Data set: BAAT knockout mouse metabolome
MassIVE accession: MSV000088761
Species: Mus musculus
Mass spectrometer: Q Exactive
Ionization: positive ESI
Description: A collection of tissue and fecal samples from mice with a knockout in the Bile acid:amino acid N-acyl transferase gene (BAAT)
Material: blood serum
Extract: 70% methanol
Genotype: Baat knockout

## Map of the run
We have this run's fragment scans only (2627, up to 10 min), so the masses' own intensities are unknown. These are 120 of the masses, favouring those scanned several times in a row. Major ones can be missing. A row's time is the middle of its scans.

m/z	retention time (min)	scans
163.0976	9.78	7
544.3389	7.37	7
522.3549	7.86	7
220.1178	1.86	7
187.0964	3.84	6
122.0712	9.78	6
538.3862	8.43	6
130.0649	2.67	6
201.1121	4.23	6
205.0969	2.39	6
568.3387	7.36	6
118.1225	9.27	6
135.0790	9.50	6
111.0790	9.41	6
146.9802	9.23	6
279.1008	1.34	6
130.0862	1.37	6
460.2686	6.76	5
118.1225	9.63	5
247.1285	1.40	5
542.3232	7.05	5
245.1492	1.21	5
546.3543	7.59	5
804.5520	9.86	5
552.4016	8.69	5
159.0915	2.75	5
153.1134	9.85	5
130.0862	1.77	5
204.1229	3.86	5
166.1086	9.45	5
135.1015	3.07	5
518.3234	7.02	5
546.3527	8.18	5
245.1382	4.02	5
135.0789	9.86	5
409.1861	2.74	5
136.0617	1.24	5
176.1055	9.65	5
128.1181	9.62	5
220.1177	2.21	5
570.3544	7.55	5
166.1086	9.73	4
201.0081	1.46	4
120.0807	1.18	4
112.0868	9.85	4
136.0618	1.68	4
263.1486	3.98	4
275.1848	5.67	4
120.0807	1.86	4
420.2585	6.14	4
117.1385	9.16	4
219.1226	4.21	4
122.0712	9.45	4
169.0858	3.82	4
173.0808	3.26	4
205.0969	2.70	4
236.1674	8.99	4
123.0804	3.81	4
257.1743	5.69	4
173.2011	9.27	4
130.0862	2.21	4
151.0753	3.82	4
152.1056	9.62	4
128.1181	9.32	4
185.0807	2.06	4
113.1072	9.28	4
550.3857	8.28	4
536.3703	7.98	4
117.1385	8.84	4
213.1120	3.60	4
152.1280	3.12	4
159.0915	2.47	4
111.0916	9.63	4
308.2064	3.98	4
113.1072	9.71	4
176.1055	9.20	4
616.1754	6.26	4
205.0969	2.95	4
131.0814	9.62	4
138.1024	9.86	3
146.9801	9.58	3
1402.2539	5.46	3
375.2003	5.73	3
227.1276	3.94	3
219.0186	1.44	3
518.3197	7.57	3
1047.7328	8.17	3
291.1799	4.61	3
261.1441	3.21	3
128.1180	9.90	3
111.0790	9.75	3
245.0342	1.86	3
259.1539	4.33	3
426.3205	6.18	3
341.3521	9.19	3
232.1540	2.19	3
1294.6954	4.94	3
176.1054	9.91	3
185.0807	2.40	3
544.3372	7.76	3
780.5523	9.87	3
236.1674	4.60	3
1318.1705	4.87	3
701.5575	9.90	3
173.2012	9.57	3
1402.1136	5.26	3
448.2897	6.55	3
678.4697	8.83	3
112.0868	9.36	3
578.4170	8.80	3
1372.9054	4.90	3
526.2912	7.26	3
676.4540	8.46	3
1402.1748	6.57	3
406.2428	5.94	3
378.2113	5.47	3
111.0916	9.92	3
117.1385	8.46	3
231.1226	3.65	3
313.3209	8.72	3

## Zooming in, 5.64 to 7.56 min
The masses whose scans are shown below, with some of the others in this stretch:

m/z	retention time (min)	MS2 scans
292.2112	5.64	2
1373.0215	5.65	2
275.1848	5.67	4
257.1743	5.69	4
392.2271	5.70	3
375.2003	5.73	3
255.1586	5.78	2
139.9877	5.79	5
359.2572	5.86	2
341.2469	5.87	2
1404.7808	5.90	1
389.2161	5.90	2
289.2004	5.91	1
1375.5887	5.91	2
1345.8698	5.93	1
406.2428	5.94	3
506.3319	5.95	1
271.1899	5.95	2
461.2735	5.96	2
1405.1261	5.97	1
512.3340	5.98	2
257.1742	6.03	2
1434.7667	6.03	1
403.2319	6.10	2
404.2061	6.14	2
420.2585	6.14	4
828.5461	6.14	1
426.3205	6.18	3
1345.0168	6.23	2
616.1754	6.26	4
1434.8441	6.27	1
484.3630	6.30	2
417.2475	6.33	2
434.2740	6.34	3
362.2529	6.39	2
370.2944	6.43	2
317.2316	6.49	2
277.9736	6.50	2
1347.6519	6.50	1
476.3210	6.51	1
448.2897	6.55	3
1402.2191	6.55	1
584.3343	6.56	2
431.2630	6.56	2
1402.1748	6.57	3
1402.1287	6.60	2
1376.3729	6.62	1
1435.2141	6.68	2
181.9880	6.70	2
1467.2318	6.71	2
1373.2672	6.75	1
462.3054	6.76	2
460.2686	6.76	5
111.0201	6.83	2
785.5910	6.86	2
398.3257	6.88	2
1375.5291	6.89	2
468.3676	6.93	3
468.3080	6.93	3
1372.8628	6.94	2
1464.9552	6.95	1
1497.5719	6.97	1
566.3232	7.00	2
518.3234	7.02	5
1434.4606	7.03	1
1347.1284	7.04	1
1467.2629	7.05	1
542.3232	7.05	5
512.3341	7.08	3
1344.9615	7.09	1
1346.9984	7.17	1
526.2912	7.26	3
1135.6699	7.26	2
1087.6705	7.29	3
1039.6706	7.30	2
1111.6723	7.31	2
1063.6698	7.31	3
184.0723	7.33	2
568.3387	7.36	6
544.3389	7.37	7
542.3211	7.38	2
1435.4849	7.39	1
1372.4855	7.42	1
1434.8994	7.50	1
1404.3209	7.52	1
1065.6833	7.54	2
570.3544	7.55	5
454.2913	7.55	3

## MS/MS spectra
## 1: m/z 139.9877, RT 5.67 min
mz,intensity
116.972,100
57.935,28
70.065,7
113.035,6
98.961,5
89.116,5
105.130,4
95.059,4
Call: Likely inorganic or metal-containing ion.

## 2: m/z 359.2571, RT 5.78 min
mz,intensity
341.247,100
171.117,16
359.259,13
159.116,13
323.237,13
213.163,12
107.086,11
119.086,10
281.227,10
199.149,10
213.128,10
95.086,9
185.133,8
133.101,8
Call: Ion formula C23H35O3+; adduct and structure open.
Annotated peaks: 95.086 C7H11+; 107.086 C8H11+; 119.086 C9H11+; 133.101 C10H13+; 159.116 C12H15+; 171.117 C13H15+; 185.133 C14H17+; 199.149 C15H19+; 213.163 C16H21+; 281.227 C21H29+ (C2H6O3 lost); 323.237 C23H31O+ (2 H2O lost); 341.247 C23H33O2+ (H2O lost); 359.259 C23H35O3+ (precursor)

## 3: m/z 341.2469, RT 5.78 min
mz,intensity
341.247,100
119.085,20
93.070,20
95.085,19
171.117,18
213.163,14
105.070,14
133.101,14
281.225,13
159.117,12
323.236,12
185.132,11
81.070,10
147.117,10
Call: Ion formula C23H33O2+; adduct and structure open. Class: Steroids and steroid derivatives.
Annotated peaks: 81.070 C6H9+; 93.070 C7H9+; 95.085 C7H11+; 105.070 C8H9+; 119.085 C9H11+; 133.101 C10H13+; 147.117 C11H15+; 159.117 C12H15+; 171.117 C13H15+; 185.132 C14H17+; 213.163 C16H21+; 323.236 C23H31O+ (H2O lost); 341.247 C23H33O2+ (precursor)

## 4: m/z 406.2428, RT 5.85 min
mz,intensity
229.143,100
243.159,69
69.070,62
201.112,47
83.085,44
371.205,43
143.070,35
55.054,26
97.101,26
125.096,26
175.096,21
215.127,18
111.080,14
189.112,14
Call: Likely formula C19H32O8 ([M+NH4]+, ion C19H36NO8+).
Annotated peaks: 55.054 C4H7+; 69.070 C5H9+; 83.085 C6H11+; 97.101 C7H13+; 111.080 C7H11O+; 125.096 C8H13O+; 143.070 C7H11O3+; 175.096 C8H15O4+; 189.112 C9H17O4+; 201.112 C10H17O4+; 215.127 C11H19O4+; 229.143 C12H21O4+; 243.159 C13H23O4+; 371.205 C19H31O7+ (H2O + NH3 lost)

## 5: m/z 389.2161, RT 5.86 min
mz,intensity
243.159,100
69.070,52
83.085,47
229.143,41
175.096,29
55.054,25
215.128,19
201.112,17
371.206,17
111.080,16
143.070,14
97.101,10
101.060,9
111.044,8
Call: Elutes with scan 4, and the two masses fit one molecule, C19H32O8, as [M+NH4]+ there and [M+H]+ here. That would make the ion C19H33O8+.
Annotated peaks: 55.054 C4H7+; 69.070 C5H9+; 83.085 C6H11+; 97.101 C7H13+; 101.060 C5H9O2+; 111.044 C6H7O2+; 111.080 C7H11O+; 143.070 C7H11O3+; 175.096 C8H15O4+; 201.112 C10H17O4+; 215.128 C11H19O4+; 229.143 C12H21O4+; 243.159 C13H23O4+; 371.206 C19H31O7+ (H2O lost)

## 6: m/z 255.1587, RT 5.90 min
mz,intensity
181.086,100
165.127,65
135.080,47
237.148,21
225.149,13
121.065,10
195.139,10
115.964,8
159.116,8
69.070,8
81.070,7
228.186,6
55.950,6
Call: Likely formula C14H22O4 ([M+H]+, ion C14H23O4+).
Annotated peaks: 69.070 C5H9+; 81.070 C6H9+; 121.065 C8H9O+; 135.080 C9H11O+; 159.116 C12H15+; 165.127 C11H17O+ (C3H6O3 lost); 181.086 C10H13O3+ (C4H10O lost); 225.149 C13H21O3+ (CH2O lost); 237.148 C14H21O3+ (H2O lost)

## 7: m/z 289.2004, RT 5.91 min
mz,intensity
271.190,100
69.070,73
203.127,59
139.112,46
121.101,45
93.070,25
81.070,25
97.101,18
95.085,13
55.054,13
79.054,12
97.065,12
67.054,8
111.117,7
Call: [M+H]+ of C15H28O5; best candidate, uncertain: neopentyl glycol sebacate, CC(C)(CO)COC(=O)CCCCCCCCC(=O)O.
Annotated peaks: 55.054 C4H7+; 67.054 C5H7+; 69.070 C5H9+; 79.054 C6H7+; 81.070 C6H9+; 93.070 C7H9+; 95.085 C7H11+; 97.065 C6H9O+; 97.101 C7H13+; 111.117 C8H15+; 121.101 C9H13+; 139.112 C9H15O+; 203.127 C10H19O4+ (C5H10O lost); 271.190 C15H27O4+ (H2O lost)
Structure candidates for C15H28O5 [M+H]+, most likely first: neopentyl glycol sebacate, CC(C)(CO)COC(=O)CCCCCCCCC(=O)O (0.51); 10-(5-hydroxypentoxy)-10-oxodecanoic acid, O=C(O)CCCCCCCCC(=O)OCCCCCO (0.04); 10-(4-hydroxypentoxy)-10-oxodecanoic acid, CC(O)CCCOC(=O)CCCCCCCCC(=O)O (0.04); something else (0.41)

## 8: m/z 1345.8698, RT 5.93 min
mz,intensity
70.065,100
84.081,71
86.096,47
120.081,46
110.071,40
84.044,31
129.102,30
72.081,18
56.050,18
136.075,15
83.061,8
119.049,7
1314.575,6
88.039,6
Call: By mass alone: 136.075 C8H10NO+, 129.102 C6H13N2O+, 120.081 C8H10N+, 110.071 C5H8N3+, 88.039 C3H6NO2+, 86.096 C5H12N+, 84.081 C5H10N+, 84.044 C4H6NO+, 83.061 C4H7N2+, 72.081 C4H10N+, 70.065 C4H8N+, 56.050 C3H6N+. Possible markers: 136.075 (tyrosine immonium), 120.081 (phenylalanine immonium), 110.071 (histidine immonium). Formula: undetermined. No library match.

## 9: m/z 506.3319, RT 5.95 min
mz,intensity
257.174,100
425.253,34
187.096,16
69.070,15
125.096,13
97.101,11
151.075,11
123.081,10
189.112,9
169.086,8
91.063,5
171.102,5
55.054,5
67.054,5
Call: Tentative formulas, best first: C25H48NO9+, score 0.81. Under C25H48NO9+: fragment formulas: 425.253 C23H37O7+, 257.174 C14H25O4+, 189.112 C9H17O4+, 187.096 C9H15O4+, 171.102 C9H15O3+, 169.086 C9H13O3+, 151.075 C9H11O2+, 125.096 C8H13O+, 123.081 C8H11O+, 97.101 C7H13+, 69.070 C5H9+, 67.054 C5H7+, 55.054 C4H7+. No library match.

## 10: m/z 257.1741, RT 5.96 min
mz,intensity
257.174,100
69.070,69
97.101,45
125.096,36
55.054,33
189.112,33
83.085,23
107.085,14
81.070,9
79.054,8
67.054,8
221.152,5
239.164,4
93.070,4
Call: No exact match. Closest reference: Azelaic acid, O=C(O)CCCCCCCC(=O)O ([M+H]+ 189.1121), shifted by +68.0626 (+C5H8). 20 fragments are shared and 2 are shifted. Ion C14H25O4+, neutral C14H24O4. Treat the relationship as a lead only.
Annotated peaks: 55.054 C4H7+; 67.054 C5H7+; 69.070 C5H9+; 79.054 C6H7+; 81.070 C6H9+; 83.085 C6H11+; 93.070 C7H9+; 97.101 C7H13+; 107.085 C8H11+; 125.096 C8H13O+; 189.112 C9H17O4+ (C5H8 lost); 239.164 C14H23O3+ (H2O lost); 257.174 C14H25O4+ (precursor)

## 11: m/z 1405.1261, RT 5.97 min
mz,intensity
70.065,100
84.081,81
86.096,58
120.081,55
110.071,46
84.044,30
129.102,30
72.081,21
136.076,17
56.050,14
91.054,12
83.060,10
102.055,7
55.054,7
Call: By mass alone: 136.076 C8H10NO+, 129.102 C6H13N2O+, 120.081 C8H10N+, 110.071 C5H8N3+, 102.055 C4H8NO2+, 91.054 C7H7+, 86.096 C5H12N+, 84.081 C5H10N+, 84.044 C4H6NO+, 83.060 C4H7N2+, 72.081 C4H10N+, 70.065 C4H8N+, 56.050 C3H6N+, 55.054 C4H7+. Possible markers: 136.076 (tyrosine immonium), 120.081 (phenylalanine immonium), 110.071 (histidine immonium). Formula: undetermined. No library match.

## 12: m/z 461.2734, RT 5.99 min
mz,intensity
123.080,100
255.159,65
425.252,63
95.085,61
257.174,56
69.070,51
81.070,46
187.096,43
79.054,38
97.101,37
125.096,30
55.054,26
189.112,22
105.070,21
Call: Likely formula C23H40O9 ([M+H]+, ion C23H41O9+).
Annotated peaks: 55.054 C4H7+; 69.070 C5H9+; 79.054 C6H7+; 81.070 C6H9+; 95.085 C7H11+; 97.101 C7H13+; 105.070 C8H9+; 123.080 C8H11O+; 125.096 C8H13O+; 187.096 C9H15O4+; 189.112 C9H17O4+; 255.159 C14H23O4+; 257.174 C14H25O4+; 425.252 C23H37O7+ (2 H2O lost)

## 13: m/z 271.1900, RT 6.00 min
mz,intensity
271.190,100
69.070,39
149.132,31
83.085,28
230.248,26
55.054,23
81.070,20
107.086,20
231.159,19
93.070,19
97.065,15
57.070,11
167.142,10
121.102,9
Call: Comes out with scan 7, and together they fit one molecule, C15H28O5, as [M+H]+ there and [M+H-H2O]+ here. That would make the ion C15H27O4+.
Annotated peaks: 55.054 C4H7+; 57.070 C4H9+; 69.070 C5H9+; 81.070 C6H9+; 83.085 C6H11+; 93.070 C7H9+; 97.065 C6H9O+; 107.086 C8H11+; 121.102 C9H13+; 149.132 C11H17+; 167.142 C11H19O+; 231.159 C12H23O4+ (C3H4 lost); 271.190 C15H27O4+ (precursor)
Structure candidates for C15H26O4 [M+H]+, most likely first: 1,5-dioxacycloheptadecane-6,17-dione, O=C1CCCCCCCCCCC(=O)OCCCO1 (0.11); 2-methyl-1,4-dioxacyclohexadecane-5,16-dione, CC1COC(=O)CCCCCCCCCCC(=O)O1 (0.09); 12-oxo-12-prop-2-enoxydodecanoic acid, C=CCOC(=O)CCCCCCCCCCC(=O)O (0.06); something else (0.74)

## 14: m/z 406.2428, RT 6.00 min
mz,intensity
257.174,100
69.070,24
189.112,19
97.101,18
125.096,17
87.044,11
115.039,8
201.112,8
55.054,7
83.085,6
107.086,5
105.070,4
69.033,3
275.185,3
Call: Likely formula C19H32O8 ([M+NH4]+, ion C19H36NO8+). Class: Fatty Acyls.
Annotated peaks: 55.054 C4H7+; 69.070 C5H9+; 83.085 C6H11+; 87.044 C4H7O2+; 97.101 C7H13+; 107.086 C8H11+; 115.039 C5H7O3+; 125.096 C8H13O+; 189.112 C9H17O4+; 201.112 C10H17O4+; 257.174 C14H25O4+
Structure candidates for C19H32O8 [M+NH4]+, most likely first: CC(C)(COC(=O)CCCCCCCC(=O)O)COC(=O)CCCC(=O)O (in silico) (0.18); something else (0.82)

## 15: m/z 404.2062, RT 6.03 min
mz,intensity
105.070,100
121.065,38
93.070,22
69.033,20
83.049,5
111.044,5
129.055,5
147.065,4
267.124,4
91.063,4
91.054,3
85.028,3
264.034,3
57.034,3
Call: Likely formula C22H26O6 ([M+NH4]+, ion C22H30NO6+).
Annotated peaks: 69.033 C4H5O+; 83.049 C5H7O+; 93.070 C7H9+; 105.070 C8H9+; 111.044 C6H7O2+; 121.065 C8H9O+; 129.055 C6H9O3+
Structure candidates for C22H26O6 [M+NH4]+, most likely first: Cc1ccc(C2OC3COC(c4ccc(C)cc4)OC3C(C(O)CO)O2)cc1 (0.47); Cc1ccc(C2OCC(C(O)C(O)C3COC(c4ccc(C)cc4)O3)O2)cc1 (0.09); Cc1ccccc1C1OC2COC(c3ccccc3C)OC2C(C(O)CO)O1 (0.04); Cc1ccc(C2OCC(C3OC(c4ccc(C)cc4)OC3C(O)CO)O2)cc1 (0.03); something else (0.37)

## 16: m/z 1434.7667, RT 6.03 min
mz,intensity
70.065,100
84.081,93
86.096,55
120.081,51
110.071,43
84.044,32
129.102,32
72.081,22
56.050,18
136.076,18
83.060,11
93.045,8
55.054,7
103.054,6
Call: By mass alone: 136.076 C8H10NO+, 129.102 C6H13N2O+, 120.081 C8H10N+, 110.071 C5H8N3+, 103.054 C8H7+, 93.045 C5H5N2+, 86.096 C5H12N+, 84.081 C5H10N+, 84.044 C4H6NO+, 83.060 C4H7N2+, 72.081 C4H10N+, 70.065 C4H8N+, 56.050 C3H6N+, 55.054 C4H7+. Possible markers: 136.076 (tyrosine immonium), 120.081 (phenylalanine immonium), 110.071 (histidine immonium). Formula: undetermined. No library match.

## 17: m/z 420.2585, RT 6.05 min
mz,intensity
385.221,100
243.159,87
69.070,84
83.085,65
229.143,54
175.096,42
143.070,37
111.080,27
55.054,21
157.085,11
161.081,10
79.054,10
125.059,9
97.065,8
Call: Likely formula C20H34O8 ([M+NH4]+, ion C20H38NO8+).
Annotated peaks: 55.054 C4H7+; 69.070 C5H9+; 79.054 C6H7+; 83.085 C6H11+; 97.065 C6H9O+; 111.080 C7H11O+; 125.059 C7H9O2+; 143.070 C7H11O3+; 157.085 C8H13O3+; 161.081 C7H13O4+; 175.096 C8H15O4+; 229.143 C12H21O4+; 243.159 C13H23O4+; 385.221 C20H33O7+ (H2O + NH3 lost)

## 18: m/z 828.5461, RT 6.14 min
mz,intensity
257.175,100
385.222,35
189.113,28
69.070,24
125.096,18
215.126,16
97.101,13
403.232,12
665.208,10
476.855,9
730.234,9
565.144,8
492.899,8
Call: By mass alone: 125.096 C8H13O+, 97.101 C7H13+, 69.070 C5H9+. Formula: undetermined. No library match.

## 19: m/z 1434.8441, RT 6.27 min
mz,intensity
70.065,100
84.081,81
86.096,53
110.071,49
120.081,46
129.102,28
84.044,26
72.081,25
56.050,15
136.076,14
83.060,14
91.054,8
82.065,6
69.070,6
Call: By mass alone: 136.076 C8H10NO+, 129.102 C6H13N2O+, 120.081 C8H10N+, 110.071 C5H8N3+, 91.054 C7H7+, 86.096 C5H12N+, 84.081 C5H10N+, 84.044 C4H6NO+, 83.060 C4H7N2+, 82.065 C5H8N+, 72.081 C4H10N+, 70.065 C4H8N+, 69.070 C5H9+, 56.050 C3H6N+. Possible markers: 120.081 (phenylalanine immonium), 110.071 (histidine immonium), 86.096 (leucine or isoleucine immonium). Formula: undetermined. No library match.

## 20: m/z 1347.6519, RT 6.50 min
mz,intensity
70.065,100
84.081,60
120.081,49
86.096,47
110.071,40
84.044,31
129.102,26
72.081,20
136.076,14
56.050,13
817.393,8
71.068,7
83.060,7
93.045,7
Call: By mass alone: 136.076 C8H10NO+, 129.102 C6H13N2O+, 120.081 C8H10N+, 110.071 C5H8N3+, 93.045 C5H5N2+, 86.096 C5H12N+, 84.081 C5H10N+, 84.044 C4H6NO+, 83.060 C4H7N2+, 72.081 C4H10N+, 70.065 C4H8N+, 56.050 C3H6N+. Possible markers: 120.081 (phenylalanine immonium), 110.071 (histidine immonium), 86.096 (leucine or isoleucine immonium). Formula: undetermined. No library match.

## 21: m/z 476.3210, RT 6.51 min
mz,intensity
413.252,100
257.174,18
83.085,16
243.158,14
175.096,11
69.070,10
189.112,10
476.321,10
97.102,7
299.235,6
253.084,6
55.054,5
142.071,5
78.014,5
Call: Tentative formulas, best first: C24H46NO8+, score 0.84. Under C24H46NO8+: fragment formulas: 413.252 C22H37O7+, 257.174 C14H25O4+, 243.158 C13H23O4+, 189.112 C9H17O4+, 175.096 C8H15O4+, 97.102 C7H13+, 83.085 C6H11+, 69.070 C5H9+, 55.054 C4H7+. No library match.

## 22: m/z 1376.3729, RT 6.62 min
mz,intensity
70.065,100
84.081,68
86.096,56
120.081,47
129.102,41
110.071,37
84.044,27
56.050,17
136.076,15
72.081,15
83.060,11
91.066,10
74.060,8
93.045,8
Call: By mass alone: 136.076 C8H10NO+, 129.102 C6H13N2O+, 120.081 C8H10N+, 110.071 C5H8N3+, 93.045 C5H5N2+, 86.096 C5H12N+, 84.081 C5H10N+, 84.044 C4H6NO+, 83.060 C4H7N2+, 74.060 C3H8NO+, 72.081 C4H10N+, 70.065 C4H8N+, 56.050 C3H6N+. Possible markers: 120.081 (phenylalanine immonium), 110.071 (histidine immonium), 86.096 (leucine or isoleucine immonium). Formula: undetermined. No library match.

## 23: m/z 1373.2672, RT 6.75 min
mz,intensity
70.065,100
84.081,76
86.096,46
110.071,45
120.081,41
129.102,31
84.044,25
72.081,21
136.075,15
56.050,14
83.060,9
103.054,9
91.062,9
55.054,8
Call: By mass alone: 136.075 C8H10NO+, 129.102 C6H13N2O+, 120.081 C8H10N+, 110.071 C5H8N3+, 103.054 C8H7+, 86.096 C5H12N+, 84.081 C5H10N+, 84.044 C4H6NO+, 83.060 C4H7N2+, 72.081 C4H10N+, 70.065 C4H8N+, 56.050 C3H6N+, 55.054 C4H7+. Possible markers: 120.081 (phenylalanine immonium), 110.071 (histidine immonium), 86.096 (leucine or isoleucine immonium). Formula: undetermined. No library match.

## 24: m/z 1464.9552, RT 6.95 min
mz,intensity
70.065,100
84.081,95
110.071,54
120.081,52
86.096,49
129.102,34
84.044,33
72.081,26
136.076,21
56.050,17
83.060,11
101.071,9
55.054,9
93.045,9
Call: By mass alone: 136.076 C8H10NO+, 129.102 C6H13N2O+, 120.081 C8H10N+, 110.071 C5H8N3+, 101.071 C4H9N2O+, 93.045 C5H5N2+, 86.096 C5H12N+, 84.081 C5H10N+, 84.044 C4H6NO+, 83.060 C4H7N2+, 72.081 C4H10N+, 70.065 C4H8N+, 56.050 C3H6N+, 55.054 C4H7+. Possible markers: 136.076 (tyrosine immonium), 120.081 (phenylalanine immonium), 110.071 (histidine immonium). Formula: undetermined. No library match.

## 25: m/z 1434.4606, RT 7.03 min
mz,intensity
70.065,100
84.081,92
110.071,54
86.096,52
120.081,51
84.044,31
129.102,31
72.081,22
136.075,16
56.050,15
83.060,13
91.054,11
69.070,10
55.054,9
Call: By mass alone: 136.075 C8H10NO+, 129.102 C6H13N2O+, 120.081 C8H10N+, 110.071 C5H8N3+, 91.054 C7H7+, 86.096 C5H12N+, 84.081 C5H10N+, 84.044 C4H6NO+, 83.060 C4H7N2+, 72.081 C4H10N+, 70.065 C4H8N+, 69.070 C5H9+, 56.050 C3H6N+, 55.054 C4H7+. Possible markers: 136.075 (tyrosine immonium), 120.081 (phenylalanine immonium), 110.071 (histidine immonium). Formula: undetermined. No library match.

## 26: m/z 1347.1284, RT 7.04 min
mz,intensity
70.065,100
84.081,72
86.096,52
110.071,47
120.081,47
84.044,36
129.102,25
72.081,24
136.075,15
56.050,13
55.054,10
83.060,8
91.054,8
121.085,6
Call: By mass alone: 136.075 C8H10NO+, 129.102 C6H13N2O+, 120.081 C8H10N+, 110.071 C5H8N3+, 91.054 C7H7+, 86.096 C5H12N+, 84.081 C5H10N+, 84.044 C4H6NO+, 83.060 C4H7N2+, 72.081 C4H10N+, 70.065 C4H8N+, 56.050 C3H6N+, 55.054 C4H7+. Possible markers: 136.075 (tyrosine immonium), 120.081 (phenylalanine immonium), 110.071 (histidine immonium). Formula: undetermined. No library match.

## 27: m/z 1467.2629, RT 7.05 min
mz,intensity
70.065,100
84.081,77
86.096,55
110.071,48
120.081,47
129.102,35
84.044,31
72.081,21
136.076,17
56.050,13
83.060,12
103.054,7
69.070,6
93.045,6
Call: By mass alone: 136.076 C8H10NO+, 129.102 C6H13N2O+, 120.081 C8H10N+, 110.071 C5H8N3+, 103.054 C8H7+, 93.045 C5H5N2+, 86.096 C5H12N+, 84.081 C5H10N+, 84.044 C4H6NO+, 83.060 C4H7N2+, 72.081 C4H10N+, 70.065 C4H8N+, 69.070 C5H9+, 56.050 C3H6N+. Possible markers: 136.076 (tyrosine immonium), 120.081 (phenylalanine immonium), 110.071 (histidine immonium). Formula: undetermined. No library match.

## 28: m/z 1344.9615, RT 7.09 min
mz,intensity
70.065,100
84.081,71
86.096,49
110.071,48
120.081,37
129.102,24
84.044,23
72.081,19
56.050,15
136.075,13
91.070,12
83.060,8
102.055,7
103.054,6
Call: By mass alone: 136.075 C8H10NO+, 129.102 C6H13N2O+, 120.081 C8H10N+, 110.071 C5H8N3+, 103.054 C8H7+, 102.055 C4H8NO2+, 86.096 C5H12N+, 84.081 C5H10N+, 84.044 C4H6NO+, 83.060 C4H7N2+, 72.081 C4H10N+, 70.065 C4H8N+, 56.050 C3H6N+. Possible markers: 120.081 (phenylalanine immonium), 110.071 (histidine immonium), 86.096 (leucine or isoleucine immonium). Formula: undetermined. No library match.

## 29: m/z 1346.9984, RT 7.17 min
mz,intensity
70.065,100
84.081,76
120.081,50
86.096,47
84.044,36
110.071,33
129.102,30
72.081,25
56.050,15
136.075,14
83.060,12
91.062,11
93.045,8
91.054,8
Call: By mass alone: 136.075 C8H10NO+, 129.102 C6H13N2O+, 120.081 C8H10N+, 110.071 C5H8N3+, 93.045 C5H5N2+, 91.054 C7H7+, 86.096 C5H12N+, 84.081 C5H10N+, 84.044 C4H6NO+, 83.060 C4H7N2+, 72.081 C4H10N+, 70.065 C4H8N+, 56.050 C3H6N+. Possible markers: 120.081 (phenylalanine immonium), 110.071 (histidine immonium), 86.096 (leucine or isoleucine immonium). Formula: undetermined. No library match.

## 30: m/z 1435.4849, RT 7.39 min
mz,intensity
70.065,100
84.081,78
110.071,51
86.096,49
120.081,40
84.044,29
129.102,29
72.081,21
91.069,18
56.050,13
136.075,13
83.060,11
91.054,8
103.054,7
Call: By mass alone: 136.075 C8H10NO+, 129.102 C6H13N2O+, 120.081 C8H10N+, 110.071 C5H8N3+, 103.054 C8H7+, 91.054 C7H7+, 86.096 C5H12N+, 84.081 C5H10N+, 84.044 C4H6NO+, 83.060 C4H7N2+, 72.081 C4H10N+, 70.065 C4H8N+, 56.050 C3H6N+. Possible markers: 120.081 (phenylalanine immonium), 110.071 (histidine immonium), 86.096 (leucine or isoleucine immonium). Formula: undetermined. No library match.

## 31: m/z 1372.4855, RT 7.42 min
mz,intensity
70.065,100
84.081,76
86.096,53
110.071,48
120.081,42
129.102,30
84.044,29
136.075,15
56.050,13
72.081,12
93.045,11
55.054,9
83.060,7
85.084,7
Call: By mass alone: 136.075 C8H10NO+, 129.102 C6H13N2O+, 120.081 C8H10N+, 110.071 C5H8N3+, 93.045 C5H5N2+, 86.096 C5H12N+, 84.081 C5H10N+, 84.044 C4H6NO+, 83.060 C4H7N2+, 72.081 C4H10N+, 70.065 C4H8N+, 56.050 C3H6N+, 55.054 C4H7+. Possible markers: 136.075 (tyrosine immonium), 120.081 (phenylalanine immonium), 110.071 (histidine immonium). Formula: undetermined. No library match.

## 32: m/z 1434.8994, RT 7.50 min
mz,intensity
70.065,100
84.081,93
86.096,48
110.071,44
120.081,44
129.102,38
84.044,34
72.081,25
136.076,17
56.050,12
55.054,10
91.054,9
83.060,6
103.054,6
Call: By mass alone: 136.076 C8H10NO+, 129.102 C6H13N2O+, 120.081 C8H10N+, 110.071 C5H8N3+, 103.054 C8H7+, 91.054 C7H7+, 86.096 C5H12N+, 84.081 C5H10N+, 84.044 C4H6NO+, 83.060 C4H7N2+, 72.081 C4H10N+, 70.065 C4H8N+, 56.050 C3H6N+, 55.054 C4H7+. Possible markers: 136.076 (tyrosine immonium), 120.081 (phenylalanine immonium), 110.071 (histidine immonium). Formula: undetermined. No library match.

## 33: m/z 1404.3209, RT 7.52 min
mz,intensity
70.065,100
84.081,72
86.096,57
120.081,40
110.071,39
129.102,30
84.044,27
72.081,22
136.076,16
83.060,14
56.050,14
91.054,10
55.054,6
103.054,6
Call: By mass alone: 136.076 C8H10NO+, 129.102 C6H13N2O+, 120.081 C8H10N+, 110.071 C5H8N3+, 103.054 C8H7+, 91.054 C7H7+, 86.096 C5H12N+, 84.081 C5H10N+, 84.044 C4H6NO+, 83.060 C4H7N2+, 72.081 C4H10N+, 70.065 C4H8N+, 56.050 C3H6N+, 55.054 C4H7+. Possible markers: 136.076 (tyrosine immonium), 120.081 (phenylalanine immonium), 110.071 (histidine immonium). Formula: undetermined. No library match.

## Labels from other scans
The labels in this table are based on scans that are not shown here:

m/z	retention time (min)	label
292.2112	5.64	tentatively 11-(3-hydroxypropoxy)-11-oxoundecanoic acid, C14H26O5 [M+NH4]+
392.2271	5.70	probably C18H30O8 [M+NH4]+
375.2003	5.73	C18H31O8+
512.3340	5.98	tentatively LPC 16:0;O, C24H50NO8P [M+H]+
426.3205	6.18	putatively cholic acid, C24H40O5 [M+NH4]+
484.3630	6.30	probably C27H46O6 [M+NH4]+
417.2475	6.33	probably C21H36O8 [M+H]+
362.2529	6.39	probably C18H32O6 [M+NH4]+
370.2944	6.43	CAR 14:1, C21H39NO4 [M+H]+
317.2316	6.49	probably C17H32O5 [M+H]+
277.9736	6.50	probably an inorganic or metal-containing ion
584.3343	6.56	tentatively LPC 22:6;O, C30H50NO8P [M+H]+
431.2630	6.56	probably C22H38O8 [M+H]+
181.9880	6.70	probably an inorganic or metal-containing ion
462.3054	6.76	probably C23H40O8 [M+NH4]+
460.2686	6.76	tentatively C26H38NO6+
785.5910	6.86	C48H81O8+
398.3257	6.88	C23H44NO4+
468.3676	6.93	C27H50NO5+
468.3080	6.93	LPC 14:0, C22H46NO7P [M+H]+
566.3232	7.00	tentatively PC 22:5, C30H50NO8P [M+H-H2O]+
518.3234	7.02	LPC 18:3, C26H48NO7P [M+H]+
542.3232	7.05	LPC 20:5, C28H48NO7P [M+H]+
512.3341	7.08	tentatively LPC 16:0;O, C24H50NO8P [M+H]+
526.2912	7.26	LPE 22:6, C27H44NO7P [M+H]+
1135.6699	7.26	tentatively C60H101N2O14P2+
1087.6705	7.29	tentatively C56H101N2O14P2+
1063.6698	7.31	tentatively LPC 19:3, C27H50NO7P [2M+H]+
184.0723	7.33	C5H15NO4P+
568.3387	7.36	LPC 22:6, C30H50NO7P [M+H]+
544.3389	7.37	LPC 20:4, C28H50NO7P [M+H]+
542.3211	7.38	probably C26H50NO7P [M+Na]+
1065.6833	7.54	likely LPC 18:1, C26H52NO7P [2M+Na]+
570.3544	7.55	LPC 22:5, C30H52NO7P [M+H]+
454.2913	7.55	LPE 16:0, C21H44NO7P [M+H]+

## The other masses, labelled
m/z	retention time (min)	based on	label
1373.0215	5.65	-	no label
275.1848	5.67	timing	probably [M+H]+ of the molecule that gives 292.2112 (tentatively 11-(3-hydroxypropoxy)-11-oxoundecanoic acid)
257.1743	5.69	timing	probably [M+H-H2O]+ of the molecule that gives 292.2112 (tentatively 11-(3-hydroxypropoxy)-11-oxoundecanoic acid)
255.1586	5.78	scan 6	probably C14H22O4 [M+H]+
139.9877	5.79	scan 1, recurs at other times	probably an inorganic or metal-containing ion (perhaps background, or a peak's tail)
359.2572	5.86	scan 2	C23H35O3+
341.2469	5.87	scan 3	C23H33O2+
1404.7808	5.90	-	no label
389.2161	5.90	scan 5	probably C19H32O8 [M+H]+
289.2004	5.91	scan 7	tentatively neopentyl glycol sebacate, C15H28O5 [M+H]+, usually a lab contaminant
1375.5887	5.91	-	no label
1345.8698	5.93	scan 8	no label
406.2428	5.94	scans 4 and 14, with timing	probably [M+NH4]+ of the molecule that gives 389.2161 (C19H32O8)
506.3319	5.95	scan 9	no label
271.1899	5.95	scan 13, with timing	probably [M+H-H2O]+ of the molecule that gives 289.2004 (tentatively neopentyl glycol sebacate), usually a lab contaminant
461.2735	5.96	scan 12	probably C23H40O9 [M+H]+
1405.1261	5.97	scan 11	no label
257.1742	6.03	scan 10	probably C14H24O4 [M+H]+
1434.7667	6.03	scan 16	no label
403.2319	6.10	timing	probably [M+H]+ of the molecule that gives 420.2585 (C20H34O8)
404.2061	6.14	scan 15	probably C22H26O6 [M+NH4]+
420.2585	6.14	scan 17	probably C20H34O8 [M+NH4]+
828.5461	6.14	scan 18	no label
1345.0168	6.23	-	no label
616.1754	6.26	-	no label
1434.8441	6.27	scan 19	no label
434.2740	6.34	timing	probably [M+NH4]+ of the molecule that gives 417.2475 (C21H36O8)
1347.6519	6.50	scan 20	no label
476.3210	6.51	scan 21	no label
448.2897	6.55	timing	probably [M+NH4]+ of the molecule that gives 431.2630 (C22H38O8)
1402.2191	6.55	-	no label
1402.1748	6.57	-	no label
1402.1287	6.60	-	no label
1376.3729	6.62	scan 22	no label
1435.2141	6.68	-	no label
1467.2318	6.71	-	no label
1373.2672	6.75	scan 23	no label
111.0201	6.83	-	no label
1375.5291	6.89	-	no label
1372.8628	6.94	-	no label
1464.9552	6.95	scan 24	no label
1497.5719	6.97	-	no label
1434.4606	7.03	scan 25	no label
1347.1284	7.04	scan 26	no label
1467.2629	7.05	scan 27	no label
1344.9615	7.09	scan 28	no label
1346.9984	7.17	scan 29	no label
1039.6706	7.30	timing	probably [2M+H]+ of the molecule that gives 542.3211 (C26H50NO7P)
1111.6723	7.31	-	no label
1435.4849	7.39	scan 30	no label
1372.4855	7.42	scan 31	no label
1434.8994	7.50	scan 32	no label
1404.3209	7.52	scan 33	no label

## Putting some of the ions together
- At 5.64 min, 3 masses probably come from one molecule, tentatively 11-(3-hydroxypropoxy)-11-oxoundecanoic acid (C14H26O5): 292.2112 [M+NH4]+, 275.1848 [M+H]+ and 257.1743 [M+H-H2O]+.
- At 5.90 min, 2 masses probably come from one molecule, C19H32O8: 389.2161 [M+H]+ and 406.2428 [M+NH4]+.
- At 5.91 min, 2 masses probably come from one molecule, tentatively neopentyl glycol sebacate (C15H28O5), usually a lab contaminant: 289.2004 [M+H]+ and 271.1899 [M+H-H2O]+.
- At 6.14 min, 2 masses probably come from one molecule, C20H34O8: 420.2585 [M+NH4]+ and 403.2319 [M+H]+.
- At 6.33 min, 2 masses probably come from one molecule, C21H36O8: 417.2475 [M+H]+ and 434.2740 [M+NH4]+.
- At 6.56 min, 2 masses probably come from one molecule, C22H38O8: 431.2630 [M+H]+ and 448.2897 [M+NH4]+.
- At 7.38 min, 2 masses probably come from one molecule, C26H50NO7P: 542.3211 [M+Na]+ and 1039.6706 [2M+H]+.